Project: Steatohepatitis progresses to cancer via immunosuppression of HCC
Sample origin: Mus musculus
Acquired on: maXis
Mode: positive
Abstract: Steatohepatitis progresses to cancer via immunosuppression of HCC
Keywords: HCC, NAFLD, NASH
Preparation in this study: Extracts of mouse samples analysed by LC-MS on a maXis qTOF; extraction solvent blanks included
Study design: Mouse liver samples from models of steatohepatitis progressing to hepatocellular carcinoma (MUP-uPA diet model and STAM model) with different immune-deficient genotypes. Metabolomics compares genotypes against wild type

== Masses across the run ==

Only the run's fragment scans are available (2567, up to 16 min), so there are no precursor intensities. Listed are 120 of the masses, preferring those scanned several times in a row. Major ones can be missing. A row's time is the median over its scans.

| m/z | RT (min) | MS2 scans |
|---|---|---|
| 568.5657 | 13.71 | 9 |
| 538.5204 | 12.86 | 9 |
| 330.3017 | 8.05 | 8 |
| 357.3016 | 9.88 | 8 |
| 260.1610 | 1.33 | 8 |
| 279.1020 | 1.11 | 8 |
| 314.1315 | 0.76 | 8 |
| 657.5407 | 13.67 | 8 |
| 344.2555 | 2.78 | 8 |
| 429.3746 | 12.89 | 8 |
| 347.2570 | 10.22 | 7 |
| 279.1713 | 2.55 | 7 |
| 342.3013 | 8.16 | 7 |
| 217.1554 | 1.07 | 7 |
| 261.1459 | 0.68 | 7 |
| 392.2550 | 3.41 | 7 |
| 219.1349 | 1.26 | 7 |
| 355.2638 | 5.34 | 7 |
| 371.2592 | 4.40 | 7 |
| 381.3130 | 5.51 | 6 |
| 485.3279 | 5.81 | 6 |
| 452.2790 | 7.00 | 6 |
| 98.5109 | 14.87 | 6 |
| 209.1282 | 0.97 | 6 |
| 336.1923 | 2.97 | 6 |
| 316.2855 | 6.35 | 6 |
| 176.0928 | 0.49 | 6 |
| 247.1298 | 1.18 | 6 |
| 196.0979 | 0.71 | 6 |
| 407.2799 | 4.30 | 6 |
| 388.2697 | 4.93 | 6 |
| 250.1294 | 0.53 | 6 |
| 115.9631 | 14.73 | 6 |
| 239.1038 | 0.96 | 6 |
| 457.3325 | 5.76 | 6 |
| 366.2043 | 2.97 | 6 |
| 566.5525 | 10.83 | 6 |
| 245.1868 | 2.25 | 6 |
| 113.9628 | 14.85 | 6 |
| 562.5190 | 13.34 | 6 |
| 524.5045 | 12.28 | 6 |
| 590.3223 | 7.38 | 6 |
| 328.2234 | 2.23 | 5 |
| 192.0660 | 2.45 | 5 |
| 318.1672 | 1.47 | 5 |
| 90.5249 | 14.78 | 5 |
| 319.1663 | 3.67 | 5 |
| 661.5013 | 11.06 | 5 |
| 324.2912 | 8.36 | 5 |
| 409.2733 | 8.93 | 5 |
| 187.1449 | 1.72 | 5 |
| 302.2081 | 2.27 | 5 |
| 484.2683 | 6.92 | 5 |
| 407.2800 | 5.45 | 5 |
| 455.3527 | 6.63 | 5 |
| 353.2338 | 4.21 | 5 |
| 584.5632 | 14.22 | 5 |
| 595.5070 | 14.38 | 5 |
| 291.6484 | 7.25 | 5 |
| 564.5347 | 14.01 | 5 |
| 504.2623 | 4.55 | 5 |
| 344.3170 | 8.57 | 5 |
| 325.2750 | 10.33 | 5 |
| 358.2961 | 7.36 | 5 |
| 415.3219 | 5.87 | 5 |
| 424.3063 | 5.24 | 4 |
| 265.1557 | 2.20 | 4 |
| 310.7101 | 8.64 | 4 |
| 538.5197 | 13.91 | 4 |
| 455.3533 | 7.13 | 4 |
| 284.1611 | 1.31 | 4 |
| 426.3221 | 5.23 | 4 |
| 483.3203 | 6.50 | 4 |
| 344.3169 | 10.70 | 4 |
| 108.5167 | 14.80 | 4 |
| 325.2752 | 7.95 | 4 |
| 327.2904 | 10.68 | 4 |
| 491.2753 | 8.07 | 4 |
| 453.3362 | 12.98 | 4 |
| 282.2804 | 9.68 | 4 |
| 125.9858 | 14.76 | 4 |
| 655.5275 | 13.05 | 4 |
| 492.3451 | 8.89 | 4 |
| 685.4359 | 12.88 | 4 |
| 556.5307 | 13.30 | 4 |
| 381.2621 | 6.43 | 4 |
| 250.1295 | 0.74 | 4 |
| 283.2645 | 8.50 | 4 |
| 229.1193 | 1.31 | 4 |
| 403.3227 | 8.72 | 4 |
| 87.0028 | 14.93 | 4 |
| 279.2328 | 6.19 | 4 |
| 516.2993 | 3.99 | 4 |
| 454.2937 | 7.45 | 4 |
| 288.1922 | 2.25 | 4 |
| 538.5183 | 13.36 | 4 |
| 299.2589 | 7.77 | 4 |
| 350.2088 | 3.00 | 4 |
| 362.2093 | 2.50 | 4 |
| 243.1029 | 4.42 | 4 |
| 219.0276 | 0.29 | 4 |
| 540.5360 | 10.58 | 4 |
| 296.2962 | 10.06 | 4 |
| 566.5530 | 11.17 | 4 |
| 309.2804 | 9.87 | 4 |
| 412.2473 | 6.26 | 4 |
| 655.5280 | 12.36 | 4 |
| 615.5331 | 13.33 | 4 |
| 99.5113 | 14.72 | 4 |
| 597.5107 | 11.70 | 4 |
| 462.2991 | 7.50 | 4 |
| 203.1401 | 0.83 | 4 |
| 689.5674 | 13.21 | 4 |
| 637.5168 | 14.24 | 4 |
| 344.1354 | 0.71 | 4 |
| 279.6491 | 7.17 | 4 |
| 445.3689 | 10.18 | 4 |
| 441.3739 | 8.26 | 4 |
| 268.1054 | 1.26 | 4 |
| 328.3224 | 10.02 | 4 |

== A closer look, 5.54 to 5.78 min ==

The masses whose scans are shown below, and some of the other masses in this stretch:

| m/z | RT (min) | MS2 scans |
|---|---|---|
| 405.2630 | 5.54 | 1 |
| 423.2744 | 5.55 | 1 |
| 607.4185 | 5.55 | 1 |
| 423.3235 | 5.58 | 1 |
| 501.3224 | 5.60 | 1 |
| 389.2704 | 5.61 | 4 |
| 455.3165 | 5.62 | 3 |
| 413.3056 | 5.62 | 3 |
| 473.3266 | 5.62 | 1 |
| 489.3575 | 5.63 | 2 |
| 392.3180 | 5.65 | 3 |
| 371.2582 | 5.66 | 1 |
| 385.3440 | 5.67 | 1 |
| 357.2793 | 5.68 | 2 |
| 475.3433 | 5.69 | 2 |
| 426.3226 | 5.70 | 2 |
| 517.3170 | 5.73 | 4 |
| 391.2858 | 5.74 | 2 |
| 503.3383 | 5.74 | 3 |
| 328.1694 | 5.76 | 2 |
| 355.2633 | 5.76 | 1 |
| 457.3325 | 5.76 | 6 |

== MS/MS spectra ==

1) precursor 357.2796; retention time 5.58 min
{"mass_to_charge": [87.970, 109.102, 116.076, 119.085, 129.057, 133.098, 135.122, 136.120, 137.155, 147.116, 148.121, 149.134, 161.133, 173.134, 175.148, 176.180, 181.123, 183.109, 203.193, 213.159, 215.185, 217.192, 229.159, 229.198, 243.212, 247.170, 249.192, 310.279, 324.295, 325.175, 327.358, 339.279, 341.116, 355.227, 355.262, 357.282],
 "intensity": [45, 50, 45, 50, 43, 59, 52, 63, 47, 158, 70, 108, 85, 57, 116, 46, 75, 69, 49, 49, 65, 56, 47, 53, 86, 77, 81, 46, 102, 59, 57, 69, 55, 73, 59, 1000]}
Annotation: Tentative composition C24H37O2+.

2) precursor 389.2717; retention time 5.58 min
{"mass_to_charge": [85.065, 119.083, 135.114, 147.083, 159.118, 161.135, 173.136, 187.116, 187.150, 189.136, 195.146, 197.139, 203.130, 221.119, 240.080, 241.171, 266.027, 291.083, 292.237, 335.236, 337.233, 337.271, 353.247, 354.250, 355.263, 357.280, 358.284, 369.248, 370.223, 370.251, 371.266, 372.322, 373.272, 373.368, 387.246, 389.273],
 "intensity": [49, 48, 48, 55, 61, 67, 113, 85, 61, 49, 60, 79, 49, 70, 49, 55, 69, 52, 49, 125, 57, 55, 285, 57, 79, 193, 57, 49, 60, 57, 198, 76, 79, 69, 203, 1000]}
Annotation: Neutral losses: 3 H2O to 335.236.

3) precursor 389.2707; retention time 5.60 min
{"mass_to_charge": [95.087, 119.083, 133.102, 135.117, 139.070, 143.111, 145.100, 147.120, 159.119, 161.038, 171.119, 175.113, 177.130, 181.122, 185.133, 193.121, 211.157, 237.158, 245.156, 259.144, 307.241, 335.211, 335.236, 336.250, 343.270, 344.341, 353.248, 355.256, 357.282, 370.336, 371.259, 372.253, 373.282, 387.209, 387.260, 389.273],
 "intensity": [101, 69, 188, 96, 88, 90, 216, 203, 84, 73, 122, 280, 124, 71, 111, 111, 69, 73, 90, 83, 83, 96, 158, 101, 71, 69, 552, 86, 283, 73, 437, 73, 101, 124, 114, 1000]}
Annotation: Neutral losses: H2O to 371.259, 2 H2O to 353.248, 3 H2O to 335.236. By mass alone: 135.117 C10H15+, 133.102 C10H13+, 95.087 C7H11+. Tentative formulas, best first: C21H41O4S+, score 0.10.

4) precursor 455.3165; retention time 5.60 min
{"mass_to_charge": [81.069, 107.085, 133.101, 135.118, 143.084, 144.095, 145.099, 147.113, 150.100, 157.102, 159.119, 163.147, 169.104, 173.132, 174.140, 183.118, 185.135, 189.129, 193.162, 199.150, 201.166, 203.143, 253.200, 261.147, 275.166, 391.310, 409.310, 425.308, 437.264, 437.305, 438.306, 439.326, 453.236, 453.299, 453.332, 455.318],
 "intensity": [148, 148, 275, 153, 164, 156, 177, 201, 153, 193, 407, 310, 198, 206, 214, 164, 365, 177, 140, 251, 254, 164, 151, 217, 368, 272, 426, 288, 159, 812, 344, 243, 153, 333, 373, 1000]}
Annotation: Tentative composition C29H43O4+.

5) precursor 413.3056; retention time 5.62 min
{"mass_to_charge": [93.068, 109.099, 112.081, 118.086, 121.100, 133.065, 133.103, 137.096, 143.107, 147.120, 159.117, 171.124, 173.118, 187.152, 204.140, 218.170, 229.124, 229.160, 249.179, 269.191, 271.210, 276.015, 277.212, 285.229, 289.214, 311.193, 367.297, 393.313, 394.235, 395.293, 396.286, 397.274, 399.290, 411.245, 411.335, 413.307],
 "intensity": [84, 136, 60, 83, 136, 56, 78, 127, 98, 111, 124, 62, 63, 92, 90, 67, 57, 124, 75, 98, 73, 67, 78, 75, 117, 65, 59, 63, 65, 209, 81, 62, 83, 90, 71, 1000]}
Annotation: Ion formula C27H41O3+; adduct and structure open.

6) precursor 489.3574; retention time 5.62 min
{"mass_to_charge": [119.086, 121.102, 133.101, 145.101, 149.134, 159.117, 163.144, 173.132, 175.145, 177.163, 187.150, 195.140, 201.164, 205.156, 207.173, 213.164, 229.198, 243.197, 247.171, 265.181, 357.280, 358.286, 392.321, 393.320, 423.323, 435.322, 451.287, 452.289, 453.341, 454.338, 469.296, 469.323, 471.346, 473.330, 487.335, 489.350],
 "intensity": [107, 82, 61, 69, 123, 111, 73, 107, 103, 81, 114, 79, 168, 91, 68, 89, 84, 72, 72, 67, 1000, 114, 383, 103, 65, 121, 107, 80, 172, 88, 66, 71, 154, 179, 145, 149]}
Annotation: Tentative composition C30H49O5+. Confidence 0.81.
Peak formulas, by exact mass: 119.086 C9H11+; 121.102 C9H13+; 133.101 C10H13+; 145.101 C11H13+; 149.134 C11H17+; 159.117 C12H15+; 173.132 C13H17+; 177.163 C13H21+; 201.164 C15H21+; 207.173 C14H23O+; 213.164 C16H21+; 243.197 C14H27O3+; 247.171 C16H23O2+; 265.181 C16H25O3+; 357.280 C24H37O2+ (loss of C6H12O3); 423.323 C29H43O2+; 435.322 C30H43O2+ (loss of 3 H2O); 471.346 C30H47O4+ (loss of H2O)

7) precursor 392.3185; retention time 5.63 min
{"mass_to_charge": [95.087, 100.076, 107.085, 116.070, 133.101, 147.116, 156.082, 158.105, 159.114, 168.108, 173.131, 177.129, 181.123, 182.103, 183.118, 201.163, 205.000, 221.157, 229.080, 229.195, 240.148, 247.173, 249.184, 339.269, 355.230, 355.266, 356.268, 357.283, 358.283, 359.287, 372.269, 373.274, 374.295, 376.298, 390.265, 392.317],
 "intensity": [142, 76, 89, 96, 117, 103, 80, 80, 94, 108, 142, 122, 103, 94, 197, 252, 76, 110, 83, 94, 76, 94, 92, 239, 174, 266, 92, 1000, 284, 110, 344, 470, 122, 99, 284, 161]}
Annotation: Ion formula C24H42NO3+; adduct and structure open. A better scan would help confirm this.

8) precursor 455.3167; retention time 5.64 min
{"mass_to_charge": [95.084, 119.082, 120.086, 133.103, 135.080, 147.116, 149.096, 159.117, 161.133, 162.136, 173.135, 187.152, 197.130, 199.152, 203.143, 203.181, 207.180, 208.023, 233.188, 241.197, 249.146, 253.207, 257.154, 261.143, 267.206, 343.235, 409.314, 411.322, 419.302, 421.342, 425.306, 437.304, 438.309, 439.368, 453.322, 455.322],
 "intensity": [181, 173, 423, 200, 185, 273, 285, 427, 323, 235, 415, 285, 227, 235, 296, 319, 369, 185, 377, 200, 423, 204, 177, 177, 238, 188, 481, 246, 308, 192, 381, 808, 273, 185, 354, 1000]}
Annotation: Neutral losses: H2O to 437.304, CH2O to 425.306. By mass alone: 161.133 C12H17+, 159.117 C12H15+. Tentative formulas, best first: C22H48O7P+, score 0.21.

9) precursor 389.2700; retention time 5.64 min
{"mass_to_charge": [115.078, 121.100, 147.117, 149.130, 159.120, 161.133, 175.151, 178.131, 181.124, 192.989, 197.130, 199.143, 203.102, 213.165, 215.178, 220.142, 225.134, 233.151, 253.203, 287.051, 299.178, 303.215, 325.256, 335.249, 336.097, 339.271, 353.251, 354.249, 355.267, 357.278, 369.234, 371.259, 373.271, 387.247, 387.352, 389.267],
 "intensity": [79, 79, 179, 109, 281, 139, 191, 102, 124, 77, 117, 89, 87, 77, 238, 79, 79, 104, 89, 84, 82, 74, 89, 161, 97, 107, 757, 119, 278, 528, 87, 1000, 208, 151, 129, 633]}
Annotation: Ion formula C24H37O4+; adduct and structure open.

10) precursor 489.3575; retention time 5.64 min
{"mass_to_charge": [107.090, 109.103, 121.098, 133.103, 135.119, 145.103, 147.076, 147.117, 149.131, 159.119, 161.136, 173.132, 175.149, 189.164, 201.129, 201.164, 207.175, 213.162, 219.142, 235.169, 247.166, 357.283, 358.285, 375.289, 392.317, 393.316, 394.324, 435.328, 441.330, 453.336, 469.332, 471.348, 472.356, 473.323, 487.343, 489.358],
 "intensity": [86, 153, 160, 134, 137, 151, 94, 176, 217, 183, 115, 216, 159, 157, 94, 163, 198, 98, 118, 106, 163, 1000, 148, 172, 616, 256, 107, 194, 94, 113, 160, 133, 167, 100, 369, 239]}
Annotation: Tentative composition C30H49O5+.

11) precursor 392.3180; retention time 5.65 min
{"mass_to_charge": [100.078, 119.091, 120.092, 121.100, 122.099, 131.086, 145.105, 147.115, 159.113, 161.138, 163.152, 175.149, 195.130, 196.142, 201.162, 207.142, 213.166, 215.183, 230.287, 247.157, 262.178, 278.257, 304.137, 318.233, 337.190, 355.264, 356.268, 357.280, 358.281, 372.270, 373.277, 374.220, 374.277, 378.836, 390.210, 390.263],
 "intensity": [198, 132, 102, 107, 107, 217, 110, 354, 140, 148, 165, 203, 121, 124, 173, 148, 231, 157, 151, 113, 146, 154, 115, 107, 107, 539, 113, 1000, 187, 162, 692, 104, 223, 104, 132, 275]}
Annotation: Tentative composition C24H42NO3+. Some main peaks are unassigned, so the spectrum may be mixed.

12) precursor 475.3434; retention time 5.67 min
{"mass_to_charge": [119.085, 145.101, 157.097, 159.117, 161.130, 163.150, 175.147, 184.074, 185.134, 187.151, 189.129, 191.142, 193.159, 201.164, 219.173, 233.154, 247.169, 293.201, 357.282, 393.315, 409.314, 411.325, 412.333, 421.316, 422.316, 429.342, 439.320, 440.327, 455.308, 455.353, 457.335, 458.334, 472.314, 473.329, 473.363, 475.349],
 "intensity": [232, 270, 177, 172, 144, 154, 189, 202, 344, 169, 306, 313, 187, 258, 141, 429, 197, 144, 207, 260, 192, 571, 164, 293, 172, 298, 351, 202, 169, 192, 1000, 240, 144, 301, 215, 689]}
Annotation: Neutral losses: 2 H2O to 439.320, CH2O2 + H2O to 411.325. By mass alone: 159.117 C12H15+, 145.101 C11H13+.

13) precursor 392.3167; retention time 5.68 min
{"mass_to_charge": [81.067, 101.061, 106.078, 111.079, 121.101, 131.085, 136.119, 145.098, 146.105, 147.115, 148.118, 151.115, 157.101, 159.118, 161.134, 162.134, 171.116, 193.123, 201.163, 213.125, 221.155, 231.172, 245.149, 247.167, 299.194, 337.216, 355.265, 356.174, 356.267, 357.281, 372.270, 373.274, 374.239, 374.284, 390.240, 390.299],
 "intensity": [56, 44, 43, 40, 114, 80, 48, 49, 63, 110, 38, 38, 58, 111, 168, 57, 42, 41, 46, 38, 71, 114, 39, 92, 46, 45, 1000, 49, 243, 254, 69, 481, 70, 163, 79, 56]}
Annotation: Ion formula C24H42NO3+; adduct and structure open. Some main peaks are unassigned, so the spectrum may be mixed.

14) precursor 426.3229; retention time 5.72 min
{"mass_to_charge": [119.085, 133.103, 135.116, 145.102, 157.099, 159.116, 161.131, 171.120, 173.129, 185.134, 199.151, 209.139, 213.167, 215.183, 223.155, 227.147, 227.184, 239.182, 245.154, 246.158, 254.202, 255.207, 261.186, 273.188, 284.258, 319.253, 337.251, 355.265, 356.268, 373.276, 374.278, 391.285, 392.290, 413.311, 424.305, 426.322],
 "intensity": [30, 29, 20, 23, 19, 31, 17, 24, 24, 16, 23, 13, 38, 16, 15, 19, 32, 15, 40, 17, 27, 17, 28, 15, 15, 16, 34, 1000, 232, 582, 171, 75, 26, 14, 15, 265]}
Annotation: [M+NH4]+ of cholic acid (C24H40O5); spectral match. CC(CCC(=O)O)C1CCC2C3C(O)CC4CC(O)CCC4(C)C3CC(O)C12C. Belongs to Lipids and lipid-like molecules > Steroids and steroid derivatives.
Peak formulas, by exact mass: 119.085 C9H11+; 135.116 C10H15+; 145.102 C11H13+; 159.116 C12H15+; 161.131 C12H17+; 337.251 C24H33O+; 355.265 C24H35O2+; 373.276 C24H37O3+ (loss of 2 H2O + NH3); 391.285 C24H39O4+ (loss of H2O + NH3); 426.322 C24H44NO5+ precursor

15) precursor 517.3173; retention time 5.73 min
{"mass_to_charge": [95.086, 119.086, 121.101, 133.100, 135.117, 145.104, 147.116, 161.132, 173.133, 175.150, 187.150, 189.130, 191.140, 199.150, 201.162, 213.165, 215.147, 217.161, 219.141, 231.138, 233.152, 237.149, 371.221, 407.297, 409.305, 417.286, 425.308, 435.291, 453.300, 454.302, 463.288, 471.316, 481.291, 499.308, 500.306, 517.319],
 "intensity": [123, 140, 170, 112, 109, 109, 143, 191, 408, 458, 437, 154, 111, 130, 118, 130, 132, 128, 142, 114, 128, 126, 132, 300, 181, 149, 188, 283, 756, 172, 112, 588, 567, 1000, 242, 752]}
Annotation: C30H45O7+; most likely C30H44O7 as [M+H]+. No structure assigned. Confidence 0.92.
Peak formulas, by exact mass: 95.086 C7H11+; 119.086 C9H11+; 121.101 C9H13+; 133.100 C10H13+; 135.117 C10H15+; 147.116 C11H15+; 161.132 C12H17+; 173.133 C13H17+; 201.162 C15H21+; 213.165 C16H21+; 231.138 C15H19O2+; 233.152 C15H21O2+; 237.149 C14H21O3+; 371.221 C23H31O4+ (loss of C7H14O3); 417.286 C22H41O7+ (loss of C8H4); 425.308 C28H41O3+ (loss of C2H4O4); 435.291 C29H39O3+; 453.300 C29H41O4+ (loss of CH2O2 + H2O); 463.288 C30H39O4+ (loss of 3 H2O); 481.291 C30H41O5+ (loss of 2 H2O); 499.308 C30H43O6+ (loss of H2O); 517.319 C30H45O7+ precursor

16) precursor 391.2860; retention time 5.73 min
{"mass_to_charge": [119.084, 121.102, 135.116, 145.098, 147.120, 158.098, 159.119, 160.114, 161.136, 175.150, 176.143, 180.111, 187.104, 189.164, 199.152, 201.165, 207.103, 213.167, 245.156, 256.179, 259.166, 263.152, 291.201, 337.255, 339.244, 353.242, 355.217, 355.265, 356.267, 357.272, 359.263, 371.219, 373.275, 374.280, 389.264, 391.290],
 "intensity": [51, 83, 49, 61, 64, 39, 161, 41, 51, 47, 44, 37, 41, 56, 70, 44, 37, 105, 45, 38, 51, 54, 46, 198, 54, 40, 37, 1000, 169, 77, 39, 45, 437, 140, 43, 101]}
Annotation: Ion formula C24H39O4+; adduct and structure open. A better scan would help confirm this. Confidence 0.97.
Peak formulas, by exact mass: 121.102 C9H13+; 135.116 C10H15+; 189.164 C14H21+; 201.165 C15H21+ (loss of C9H18O4); 337.255 C24H33O+ (loss of 3 H2O); 355.265 C24H35O2+ (loss of 2 H2O); 373.275 C24H37O3+ (loss of H2O)

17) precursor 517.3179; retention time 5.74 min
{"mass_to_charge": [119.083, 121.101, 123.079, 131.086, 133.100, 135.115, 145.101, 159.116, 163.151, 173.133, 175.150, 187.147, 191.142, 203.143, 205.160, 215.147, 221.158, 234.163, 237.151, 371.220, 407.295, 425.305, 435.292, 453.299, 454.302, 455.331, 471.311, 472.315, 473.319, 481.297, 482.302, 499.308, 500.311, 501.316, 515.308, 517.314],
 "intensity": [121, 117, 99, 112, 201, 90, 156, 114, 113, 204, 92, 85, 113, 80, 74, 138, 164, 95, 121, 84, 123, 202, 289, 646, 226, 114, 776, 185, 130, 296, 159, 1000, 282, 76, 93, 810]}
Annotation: C30H45O7+; most likely C30H44O7 as [M+H]+. No structure assigned. Confidence 0.92.
Peak formulas, by exact mass: 121.101 C9H13+; 123.079 C8H11O+; 131.086 C10H11+; 133.100 C10H13+; 135.115 C10H15+; 145.101 C11H13+; 159.116 C12H15+; 173.133 C13H17+; 187.147 C14H19+; 191.142 C13H19O+; 203.143 C14H19O+; 205.160 C14H21O+; 371.220 C23H31O4+ (loss of C7H14O3); 407.295 C28H39O2+ (loss of C2H6O5); 425.305 C28H41O3+ (loss of C2H4O4); 435.292 C29H39O3+; 453.299 C29H41O4+ (loss of CH2O2 + H2O); 471.311 C29H43O5+ (loss of CH2O2); 481.297 C30H41O5+ (loss of 2 H2O); 499.308 C30H43O6+ (loss of H2O)

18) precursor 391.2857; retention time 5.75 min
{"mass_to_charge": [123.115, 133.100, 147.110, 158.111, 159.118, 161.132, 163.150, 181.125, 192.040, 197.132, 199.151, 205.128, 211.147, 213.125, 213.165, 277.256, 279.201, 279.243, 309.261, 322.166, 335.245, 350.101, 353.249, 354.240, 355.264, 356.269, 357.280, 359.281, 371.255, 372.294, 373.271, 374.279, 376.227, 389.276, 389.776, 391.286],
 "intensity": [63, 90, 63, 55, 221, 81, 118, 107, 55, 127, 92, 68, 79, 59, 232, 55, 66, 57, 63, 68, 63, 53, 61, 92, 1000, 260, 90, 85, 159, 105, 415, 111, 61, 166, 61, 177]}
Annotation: Ion formula C24H39O4+; adduct and structure open. Confidence 0.99. Class: Steroids and steroid derivatives.
Peak formulas, by exact mass: 133.100 C10H13+; 159.118 C12H15+; 161.132 C12H17+; 197.132 C15H17+; 211.147 C16H19+; 213.165 C16H21+ (loss of C8H18O4); 355.264 C24H35O2+ (loss of 2 H2O); 373.271 C24H37O3+ (loss of H2O); 391.286 C24H39O4+ precursor

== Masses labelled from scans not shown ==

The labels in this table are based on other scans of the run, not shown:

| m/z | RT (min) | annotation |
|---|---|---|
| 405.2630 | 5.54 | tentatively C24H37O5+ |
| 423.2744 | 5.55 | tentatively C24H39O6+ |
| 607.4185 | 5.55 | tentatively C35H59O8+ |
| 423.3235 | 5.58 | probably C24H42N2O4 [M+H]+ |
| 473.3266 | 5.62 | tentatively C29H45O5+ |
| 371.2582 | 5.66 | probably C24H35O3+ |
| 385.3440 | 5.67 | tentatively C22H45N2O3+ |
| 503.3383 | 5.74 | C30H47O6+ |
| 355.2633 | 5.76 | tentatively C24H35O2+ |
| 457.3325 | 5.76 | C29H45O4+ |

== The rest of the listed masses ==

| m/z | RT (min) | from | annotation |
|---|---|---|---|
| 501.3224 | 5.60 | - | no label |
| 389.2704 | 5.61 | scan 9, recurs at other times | probably C24H37O4+ (perhaps background, or a peak's tail) |
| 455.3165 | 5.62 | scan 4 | tentatively C29H43O4+ |
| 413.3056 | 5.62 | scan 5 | probably C27H41O3+ |
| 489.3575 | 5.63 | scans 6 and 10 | tentatively C30H49O5+ |
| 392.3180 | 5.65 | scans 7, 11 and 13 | probably C24H42NO3+ |
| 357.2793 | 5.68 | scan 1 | tentatively C24H37O2+ |
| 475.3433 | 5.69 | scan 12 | no label |
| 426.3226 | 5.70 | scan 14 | putatively cholic acid, C24H40O5 [M+NH4]+ |
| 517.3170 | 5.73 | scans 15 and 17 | probably C30H44O7 [M+H]+ |
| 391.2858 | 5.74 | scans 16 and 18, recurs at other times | probably C24H39O4+ (perhaps background, or a peak's tail) |
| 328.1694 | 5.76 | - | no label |